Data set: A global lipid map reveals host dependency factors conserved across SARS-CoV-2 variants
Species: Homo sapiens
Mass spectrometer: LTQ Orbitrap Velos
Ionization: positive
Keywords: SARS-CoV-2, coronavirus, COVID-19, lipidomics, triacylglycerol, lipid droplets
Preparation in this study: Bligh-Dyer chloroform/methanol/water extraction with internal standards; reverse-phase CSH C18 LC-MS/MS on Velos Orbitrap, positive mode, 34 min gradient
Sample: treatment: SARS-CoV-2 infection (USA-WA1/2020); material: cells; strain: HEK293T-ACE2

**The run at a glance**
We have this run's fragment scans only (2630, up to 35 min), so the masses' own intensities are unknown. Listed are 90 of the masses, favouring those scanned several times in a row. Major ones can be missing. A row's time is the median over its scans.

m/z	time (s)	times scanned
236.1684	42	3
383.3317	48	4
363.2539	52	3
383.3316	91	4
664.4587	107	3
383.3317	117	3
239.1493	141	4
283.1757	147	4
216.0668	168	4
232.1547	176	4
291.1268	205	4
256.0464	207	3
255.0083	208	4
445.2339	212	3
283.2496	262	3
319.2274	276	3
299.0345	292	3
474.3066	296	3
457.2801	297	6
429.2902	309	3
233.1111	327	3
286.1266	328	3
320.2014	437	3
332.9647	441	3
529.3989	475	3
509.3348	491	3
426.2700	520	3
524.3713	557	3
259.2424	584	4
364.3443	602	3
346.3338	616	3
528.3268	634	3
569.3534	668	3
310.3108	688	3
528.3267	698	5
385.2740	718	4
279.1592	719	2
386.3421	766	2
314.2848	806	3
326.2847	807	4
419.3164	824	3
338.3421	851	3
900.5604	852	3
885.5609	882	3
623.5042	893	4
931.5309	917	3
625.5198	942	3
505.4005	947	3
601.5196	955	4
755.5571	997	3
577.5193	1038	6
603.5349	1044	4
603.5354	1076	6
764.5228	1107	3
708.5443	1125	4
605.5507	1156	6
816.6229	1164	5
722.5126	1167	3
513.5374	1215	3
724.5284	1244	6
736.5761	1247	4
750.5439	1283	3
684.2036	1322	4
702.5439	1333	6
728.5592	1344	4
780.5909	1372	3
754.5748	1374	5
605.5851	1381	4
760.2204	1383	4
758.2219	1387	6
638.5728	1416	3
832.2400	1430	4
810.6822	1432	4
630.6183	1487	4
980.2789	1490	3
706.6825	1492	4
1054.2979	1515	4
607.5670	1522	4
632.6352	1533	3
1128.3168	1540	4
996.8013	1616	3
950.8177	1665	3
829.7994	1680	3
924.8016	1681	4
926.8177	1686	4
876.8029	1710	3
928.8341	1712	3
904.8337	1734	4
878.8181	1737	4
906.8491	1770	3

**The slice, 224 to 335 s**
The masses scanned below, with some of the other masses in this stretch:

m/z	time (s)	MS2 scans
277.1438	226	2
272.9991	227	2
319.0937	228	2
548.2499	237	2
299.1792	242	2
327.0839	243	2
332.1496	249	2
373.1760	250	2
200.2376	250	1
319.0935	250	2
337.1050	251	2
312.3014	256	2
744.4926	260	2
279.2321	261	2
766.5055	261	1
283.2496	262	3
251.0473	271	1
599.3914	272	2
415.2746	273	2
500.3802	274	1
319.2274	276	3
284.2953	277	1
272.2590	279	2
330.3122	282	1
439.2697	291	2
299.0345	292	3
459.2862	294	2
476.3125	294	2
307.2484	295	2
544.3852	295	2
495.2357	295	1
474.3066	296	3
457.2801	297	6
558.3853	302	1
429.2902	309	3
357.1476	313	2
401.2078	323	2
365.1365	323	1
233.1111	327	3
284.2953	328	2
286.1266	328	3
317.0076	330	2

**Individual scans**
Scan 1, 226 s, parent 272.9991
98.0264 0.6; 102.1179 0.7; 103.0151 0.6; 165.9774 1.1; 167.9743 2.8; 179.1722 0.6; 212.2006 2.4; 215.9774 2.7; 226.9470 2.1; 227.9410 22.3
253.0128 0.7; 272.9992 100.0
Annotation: Reads as inorganic or metal-containing ion. Estimated probability 0.80.

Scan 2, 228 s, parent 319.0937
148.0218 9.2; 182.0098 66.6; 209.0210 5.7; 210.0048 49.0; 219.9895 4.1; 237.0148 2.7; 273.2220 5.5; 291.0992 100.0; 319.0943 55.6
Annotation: Ion C16H19N2OS2+, likely [M+H]+ of C16H18N2OS2; structure open. Estimated probability 0.87.
Assigned peaks:
- 148.0218 C8H6NS+ loss of C8H13NOS
- 182.0098 C8H8NS2+ loss of C8H11NO
- 209.0210 C9H9N2S2+ loss of C7H10O
- 210.0048 C9H8NOS2+ loss of C7H11N
- 219.9895 C10H6NOS2+ loss of C6H13N
- 291.0992 C15H19N2S2+ loss of CO
- 319.0943 precursor

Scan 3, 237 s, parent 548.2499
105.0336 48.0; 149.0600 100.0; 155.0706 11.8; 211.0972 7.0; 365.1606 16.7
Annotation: Likely bis[2-(2-benzoyloxyethoxy)ethyl] hexanedioate, O=C(CCCCC(=O)OCCOCCOC(=O)c1ccccc1)OCCOCCOC(=O)c1ccccc1 (C28H34O10, [M+NH4]+). Estimated probability 0.72. Likely class: Benzene and substituted derivatives.
Structure candidates for C28H34O10 [M+NH4]+, most likely first:
- bis[2-(2-benzoyloxyethoxy)ethyl] hexanedioate, O=C(CCCCC(=O)OCCOCCOC(=O)c1ccccc1)OCCOCCOC(=O)c1ccccc1 72%
- O=C(CCCCC(=O)OCCOCCC(=O)Oc1ccccc1)OCCOCCOC(=O)c1ccccc1 4%
- other 24%
Assigned peaks:
- 105.0336 C7H5O+ benzoyl
- 149.0600 C9H9O2+ (*CCOC(=O)c1ccccc1)
- 155.0706 C8H11O3+
- 211.0972 C11H15O4+ (*OCCOCCOC(=O)c1ccccc1)
- 365.1606 C19H25O7+ (*CCOC(=O)CCCCC(=O)OCCOCCOC(=O)c1ccccc1)

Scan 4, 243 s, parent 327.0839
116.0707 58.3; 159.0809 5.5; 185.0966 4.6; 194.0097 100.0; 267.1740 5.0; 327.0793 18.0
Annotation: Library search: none. Candidate ion formulas, none certain: C14H19N2O3S2+ 0.44. Small ions: 116.0707 C5H10NO2+.

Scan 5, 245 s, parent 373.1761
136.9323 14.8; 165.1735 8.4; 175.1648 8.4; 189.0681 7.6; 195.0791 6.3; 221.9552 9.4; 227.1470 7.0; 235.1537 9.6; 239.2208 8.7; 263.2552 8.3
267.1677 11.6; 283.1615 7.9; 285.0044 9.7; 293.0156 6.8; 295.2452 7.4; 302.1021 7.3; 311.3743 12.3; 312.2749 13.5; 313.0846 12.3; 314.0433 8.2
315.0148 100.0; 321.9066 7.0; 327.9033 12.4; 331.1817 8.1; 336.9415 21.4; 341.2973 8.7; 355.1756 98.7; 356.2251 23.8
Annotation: Tentative composition C20H25N2O5+. A better scan would help confirm this. Much of the strong signal is not assigned to this ion.

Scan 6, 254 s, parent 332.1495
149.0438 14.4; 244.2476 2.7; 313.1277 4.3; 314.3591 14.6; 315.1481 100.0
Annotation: Tentative composition C18H22NO5+. Estimated probability 0.82.
Structure candidates for C18H22NO5 [M]+, most likely first:
- COC1C=CC23c4cc5c(cc4C(O)[N+](C)(CC2O)C3C1)OCO5 22%
- other 78%
Assigned peaks:
- 149.0438 C5H9O5+ loss of C13H13N
- 315.1481 C18H21NO4+•

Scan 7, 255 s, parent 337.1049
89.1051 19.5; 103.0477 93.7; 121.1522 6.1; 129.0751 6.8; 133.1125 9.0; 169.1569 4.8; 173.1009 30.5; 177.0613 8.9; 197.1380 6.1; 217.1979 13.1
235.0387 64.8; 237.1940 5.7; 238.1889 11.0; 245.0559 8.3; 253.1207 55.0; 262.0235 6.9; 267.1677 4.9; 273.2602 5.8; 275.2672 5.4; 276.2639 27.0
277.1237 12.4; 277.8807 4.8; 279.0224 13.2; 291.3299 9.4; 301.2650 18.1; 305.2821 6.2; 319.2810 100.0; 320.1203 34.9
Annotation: Tentative composition C18H18NaO5+. Much of the strong signal is not assigned to this ion.

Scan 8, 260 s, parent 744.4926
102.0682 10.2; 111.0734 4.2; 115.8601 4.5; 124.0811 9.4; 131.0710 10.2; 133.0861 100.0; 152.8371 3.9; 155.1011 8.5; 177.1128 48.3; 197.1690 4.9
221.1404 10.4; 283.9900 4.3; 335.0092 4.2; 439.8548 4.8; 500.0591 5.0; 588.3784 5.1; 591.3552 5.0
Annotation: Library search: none. Formula: undetermined. Small ions: 133.0861 C6H13O3+, 131.0710 C6H11O3+.

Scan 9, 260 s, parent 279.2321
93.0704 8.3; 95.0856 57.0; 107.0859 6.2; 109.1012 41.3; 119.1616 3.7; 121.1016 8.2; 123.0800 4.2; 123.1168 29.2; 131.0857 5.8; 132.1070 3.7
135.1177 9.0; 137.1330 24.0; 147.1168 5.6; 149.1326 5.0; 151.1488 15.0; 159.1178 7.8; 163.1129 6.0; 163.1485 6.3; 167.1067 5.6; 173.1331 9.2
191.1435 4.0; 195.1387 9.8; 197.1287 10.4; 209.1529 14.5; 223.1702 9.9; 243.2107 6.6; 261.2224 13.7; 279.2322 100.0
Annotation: Composition C18H31O2+; not identified further. Estimated probability 1.00. Likely class: Fatty Acyls.
Assigned peaks:
- 93.0704 C7H9+ loss of C11H22O2
- 95.0856 C7H11+ loss of C11H20O2
- 107.0859 C8H11+ loss of C10H20O2
- 109.1012 C8H13+ loss of C10H18O2
- 121.1016 C9H13+ loss of C9H18O2
- 123.0800 C8H11O+ loss of C10H20O
- 123.1168 C9H15+ loss of C9H16O2
- 131.0857 C10H11+
- 135.1177 C10H15+ loss of C8H16O2
- 137.1330 C10H17+ loss of C8H14O2
- 147.1168 C11H15+ loss of C7H16O2
- 149.1326 C11H17+ loss of C7H14O2
- 151.1488 C11H19+ loss of C7H12O2
- 163.1129 C11H15O+ loss of C7H16O
- 163.1485 C12H19+ loss of C6H12O2
- 167.1067 C10H15O2+ loss of C8H16
- 191.1435 C13H19O+ loss of C5H12O
- 195.1387 C12H19O2+ loss of C6H12
- 223.1702 C14H23O2+ loss of C4H8
- 243.2107 C18H27+ loss of 2 H2O
- 261.2224 C18H29O+ loss of H2O
- 279.2322 precursor

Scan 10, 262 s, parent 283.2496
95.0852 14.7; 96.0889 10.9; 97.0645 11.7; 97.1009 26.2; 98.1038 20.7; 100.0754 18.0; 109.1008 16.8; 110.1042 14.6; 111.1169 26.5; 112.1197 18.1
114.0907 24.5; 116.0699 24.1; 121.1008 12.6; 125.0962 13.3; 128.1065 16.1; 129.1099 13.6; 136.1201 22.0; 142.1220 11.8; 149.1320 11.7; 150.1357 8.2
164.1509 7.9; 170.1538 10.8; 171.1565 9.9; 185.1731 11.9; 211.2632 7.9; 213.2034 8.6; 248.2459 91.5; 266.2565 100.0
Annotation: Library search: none. Formula: undetermined.

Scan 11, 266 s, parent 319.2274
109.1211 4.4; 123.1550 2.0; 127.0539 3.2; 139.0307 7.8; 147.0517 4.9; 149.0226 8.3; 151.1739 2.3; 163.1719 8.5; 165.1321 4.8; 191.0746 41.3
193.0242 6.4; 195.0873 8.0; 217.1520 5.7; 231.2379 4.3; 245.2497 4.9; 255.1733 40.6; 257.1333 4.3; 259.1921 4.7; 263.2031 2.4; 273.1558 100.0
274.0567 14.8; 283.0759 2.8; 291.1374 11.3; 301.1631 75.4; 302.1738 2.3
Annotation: Tentative composition C20H31O3+. A better scan would help confirm this. Much of the strong signal is not assigned to this ion.

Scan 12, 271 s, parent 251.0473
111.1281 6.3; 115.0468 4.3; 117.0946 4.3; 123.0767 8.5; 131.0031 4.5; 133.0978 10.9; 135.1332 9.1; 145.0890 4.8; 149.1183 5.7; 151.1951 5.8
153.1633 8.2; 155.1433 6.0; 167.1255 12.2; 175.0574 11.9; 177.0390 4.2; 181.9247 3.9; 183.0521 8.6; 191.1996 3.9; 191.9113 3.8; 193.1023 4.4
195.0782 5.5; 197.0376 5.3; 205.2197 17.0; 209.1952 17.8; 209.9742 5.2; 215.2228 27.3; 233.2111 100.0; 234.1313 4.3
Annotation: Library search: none. Formula: undetermined.

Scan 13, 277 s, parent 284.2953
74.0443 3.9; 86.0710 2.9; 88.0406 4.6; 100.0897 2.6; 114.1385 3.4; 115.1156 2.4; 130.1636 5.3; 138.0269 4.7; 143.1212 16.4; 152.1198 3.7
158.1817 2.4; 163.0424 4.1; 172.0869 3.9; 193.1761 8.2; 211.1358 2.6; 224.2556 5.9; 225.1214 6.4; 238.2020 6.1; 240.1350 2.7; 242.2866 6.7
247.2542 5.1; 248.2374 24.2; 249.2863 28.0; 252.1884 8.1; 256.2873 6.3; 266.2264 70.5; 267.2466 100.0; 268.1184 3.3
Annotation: Tentative composition C18H38NO+. Much of the strong signal is not assigned to this ion.

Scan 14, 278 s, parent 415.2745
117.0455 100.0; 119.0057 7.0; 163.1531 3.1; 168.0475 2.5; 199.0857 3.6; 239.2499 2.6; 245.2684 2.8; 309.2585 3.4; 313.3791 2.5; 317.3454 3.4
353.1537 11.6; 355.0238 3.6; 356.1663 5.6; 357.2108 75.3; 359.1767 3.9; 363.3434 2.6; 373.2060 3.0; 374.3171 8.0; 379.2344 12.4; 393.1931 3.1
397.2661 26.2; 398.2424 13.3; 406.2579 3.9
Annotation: Tentative composition C28H35N2O+. Estimated probability 0.61.
Assigned peaks:
- 117.0455 C7H5N2+
- 397.2661 C28H33N2+ loss of H2O

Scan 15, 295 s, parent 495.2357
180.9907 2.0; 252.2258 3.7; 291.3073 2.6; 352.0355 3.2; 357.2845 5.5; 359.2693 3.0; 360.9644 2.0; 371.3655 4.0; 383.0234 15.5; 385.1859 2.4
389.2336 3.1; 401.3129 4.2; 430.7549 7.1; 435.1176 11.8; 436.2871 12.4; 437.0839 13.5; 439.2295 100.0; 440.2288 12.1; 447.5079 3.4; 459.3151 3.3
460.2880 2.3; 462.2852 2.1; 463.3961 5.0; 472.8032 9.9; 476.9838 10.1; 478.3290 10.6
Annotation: Composition C24H40KO8+; not identified further. Another ion of the same compound would help confirm this.

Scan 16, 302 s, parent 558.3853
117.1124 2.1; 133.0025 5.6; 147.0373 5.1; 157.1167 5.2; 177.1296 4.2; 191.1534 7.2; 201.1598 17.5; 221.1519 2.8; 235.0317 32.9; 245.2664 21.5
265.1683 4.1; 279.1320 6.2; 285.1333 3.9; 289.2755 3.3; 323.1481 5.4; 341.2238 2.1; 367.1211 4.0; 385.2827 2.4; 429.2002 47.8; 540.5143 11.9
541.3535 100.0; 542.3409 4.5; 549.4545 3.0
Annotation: Tentative composition C26H56NO11+. A better scan would help confirm this.

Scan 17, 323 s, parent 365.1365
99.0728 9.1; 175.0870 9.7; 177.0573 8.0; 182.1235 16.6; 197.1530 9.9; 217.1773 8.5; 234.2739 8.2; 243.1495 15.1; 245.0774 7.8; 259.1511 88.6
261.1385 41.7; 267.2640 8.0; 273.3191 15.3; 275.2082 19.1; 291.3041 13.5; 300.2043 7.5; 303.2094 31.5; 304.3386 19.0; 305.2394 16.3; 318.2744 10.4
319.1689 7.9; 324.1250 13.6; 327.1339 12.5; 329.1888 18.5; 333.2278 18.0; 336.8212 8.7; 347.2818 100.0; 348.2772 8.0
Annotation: Tentative composition C20H22NaO5+. Another ion of the same compound would help confirm this. Much of the strong signal is not assigned to this ion.

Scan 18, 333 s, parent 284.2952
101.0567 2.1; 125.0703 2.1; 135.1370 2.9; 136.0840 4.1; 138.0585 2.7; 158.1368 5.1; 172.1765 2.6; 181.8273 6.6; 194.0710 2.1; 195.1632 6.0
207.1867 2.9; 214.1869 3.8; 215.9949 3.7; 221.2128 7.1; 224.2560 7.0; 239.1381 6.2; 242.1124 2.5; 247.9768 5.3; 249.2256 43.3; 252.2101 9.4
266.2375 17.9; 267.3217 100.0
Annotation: Tentative composition C18H38NO+. Much of the strong signal is not assigned to this ion.

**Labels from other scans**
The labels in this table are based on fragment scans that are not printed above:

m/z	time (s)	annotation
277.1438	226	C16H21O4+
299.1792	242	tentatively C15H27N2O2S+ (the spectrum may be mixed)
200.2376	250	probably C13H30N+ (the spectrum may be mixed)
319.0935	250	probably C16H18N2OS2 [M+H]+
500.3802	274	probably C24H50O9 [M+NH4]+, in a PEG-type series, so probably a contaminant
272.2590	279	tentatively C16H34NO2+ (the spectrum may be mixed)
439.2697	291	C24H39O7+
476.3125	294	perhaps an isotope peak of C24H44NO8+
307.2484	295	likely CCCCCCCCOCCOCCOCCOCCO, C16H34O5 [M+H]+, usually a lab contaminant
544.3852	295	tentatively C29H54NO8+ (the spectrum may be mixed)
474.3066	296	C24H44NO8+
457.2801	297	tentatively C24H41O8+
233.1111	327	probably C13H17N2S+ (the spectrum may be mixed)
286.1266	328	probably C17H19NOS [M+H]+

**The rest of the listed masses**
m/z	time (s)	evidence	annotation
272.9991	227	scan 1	probably an inorganic or metal-containing ion
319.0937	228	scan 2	probably C16H18N2OS2 [M+H]+
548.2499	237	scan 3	likely bis[2-(2-benzoyloxyethoxy)ethyl] hexanedioate, C28H34O10 [M+NH4]+, usually a lab contaminant
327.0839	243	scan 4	no label
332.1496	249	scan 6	tentatively C18H22NO5+
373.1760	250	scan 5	tentatively C20H25N2O5+ (the spectrum may be mixed)
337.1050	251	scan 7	tentatively C18H18NaO5+ (the spectrum may be mixed)
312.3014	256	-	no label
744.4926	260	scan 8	no label
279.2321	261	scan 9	C18H31O2+
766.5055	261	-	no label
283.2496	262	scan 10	no label
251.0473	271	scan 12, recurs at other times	no label (perhaps background, or a peak's tail)
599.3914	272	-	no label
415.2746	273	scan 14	tentatively C28H35N2O+
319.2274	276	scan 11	tentatively C20H31O3+ (the spectrum may be mixed)
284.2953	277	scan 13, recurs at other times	tentatively C18H38NO+ (the spectrum may be mixed) (perhaps background, or a peak's tail)
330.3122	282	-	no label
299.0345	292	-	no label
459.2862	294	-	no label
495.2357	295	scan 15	probably C24H40KO8+
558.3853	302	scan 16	tentatively C26H56NO11+
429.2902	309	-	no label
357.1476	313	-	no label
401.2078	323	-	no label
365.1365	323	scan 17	tentatively C20H22NaO5+ (the spectrum may be mixed)
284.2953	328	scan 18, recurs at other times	tentatively C18H38NO+ (the spectrum may be mixed) (perhaps background, or a peak's tail)
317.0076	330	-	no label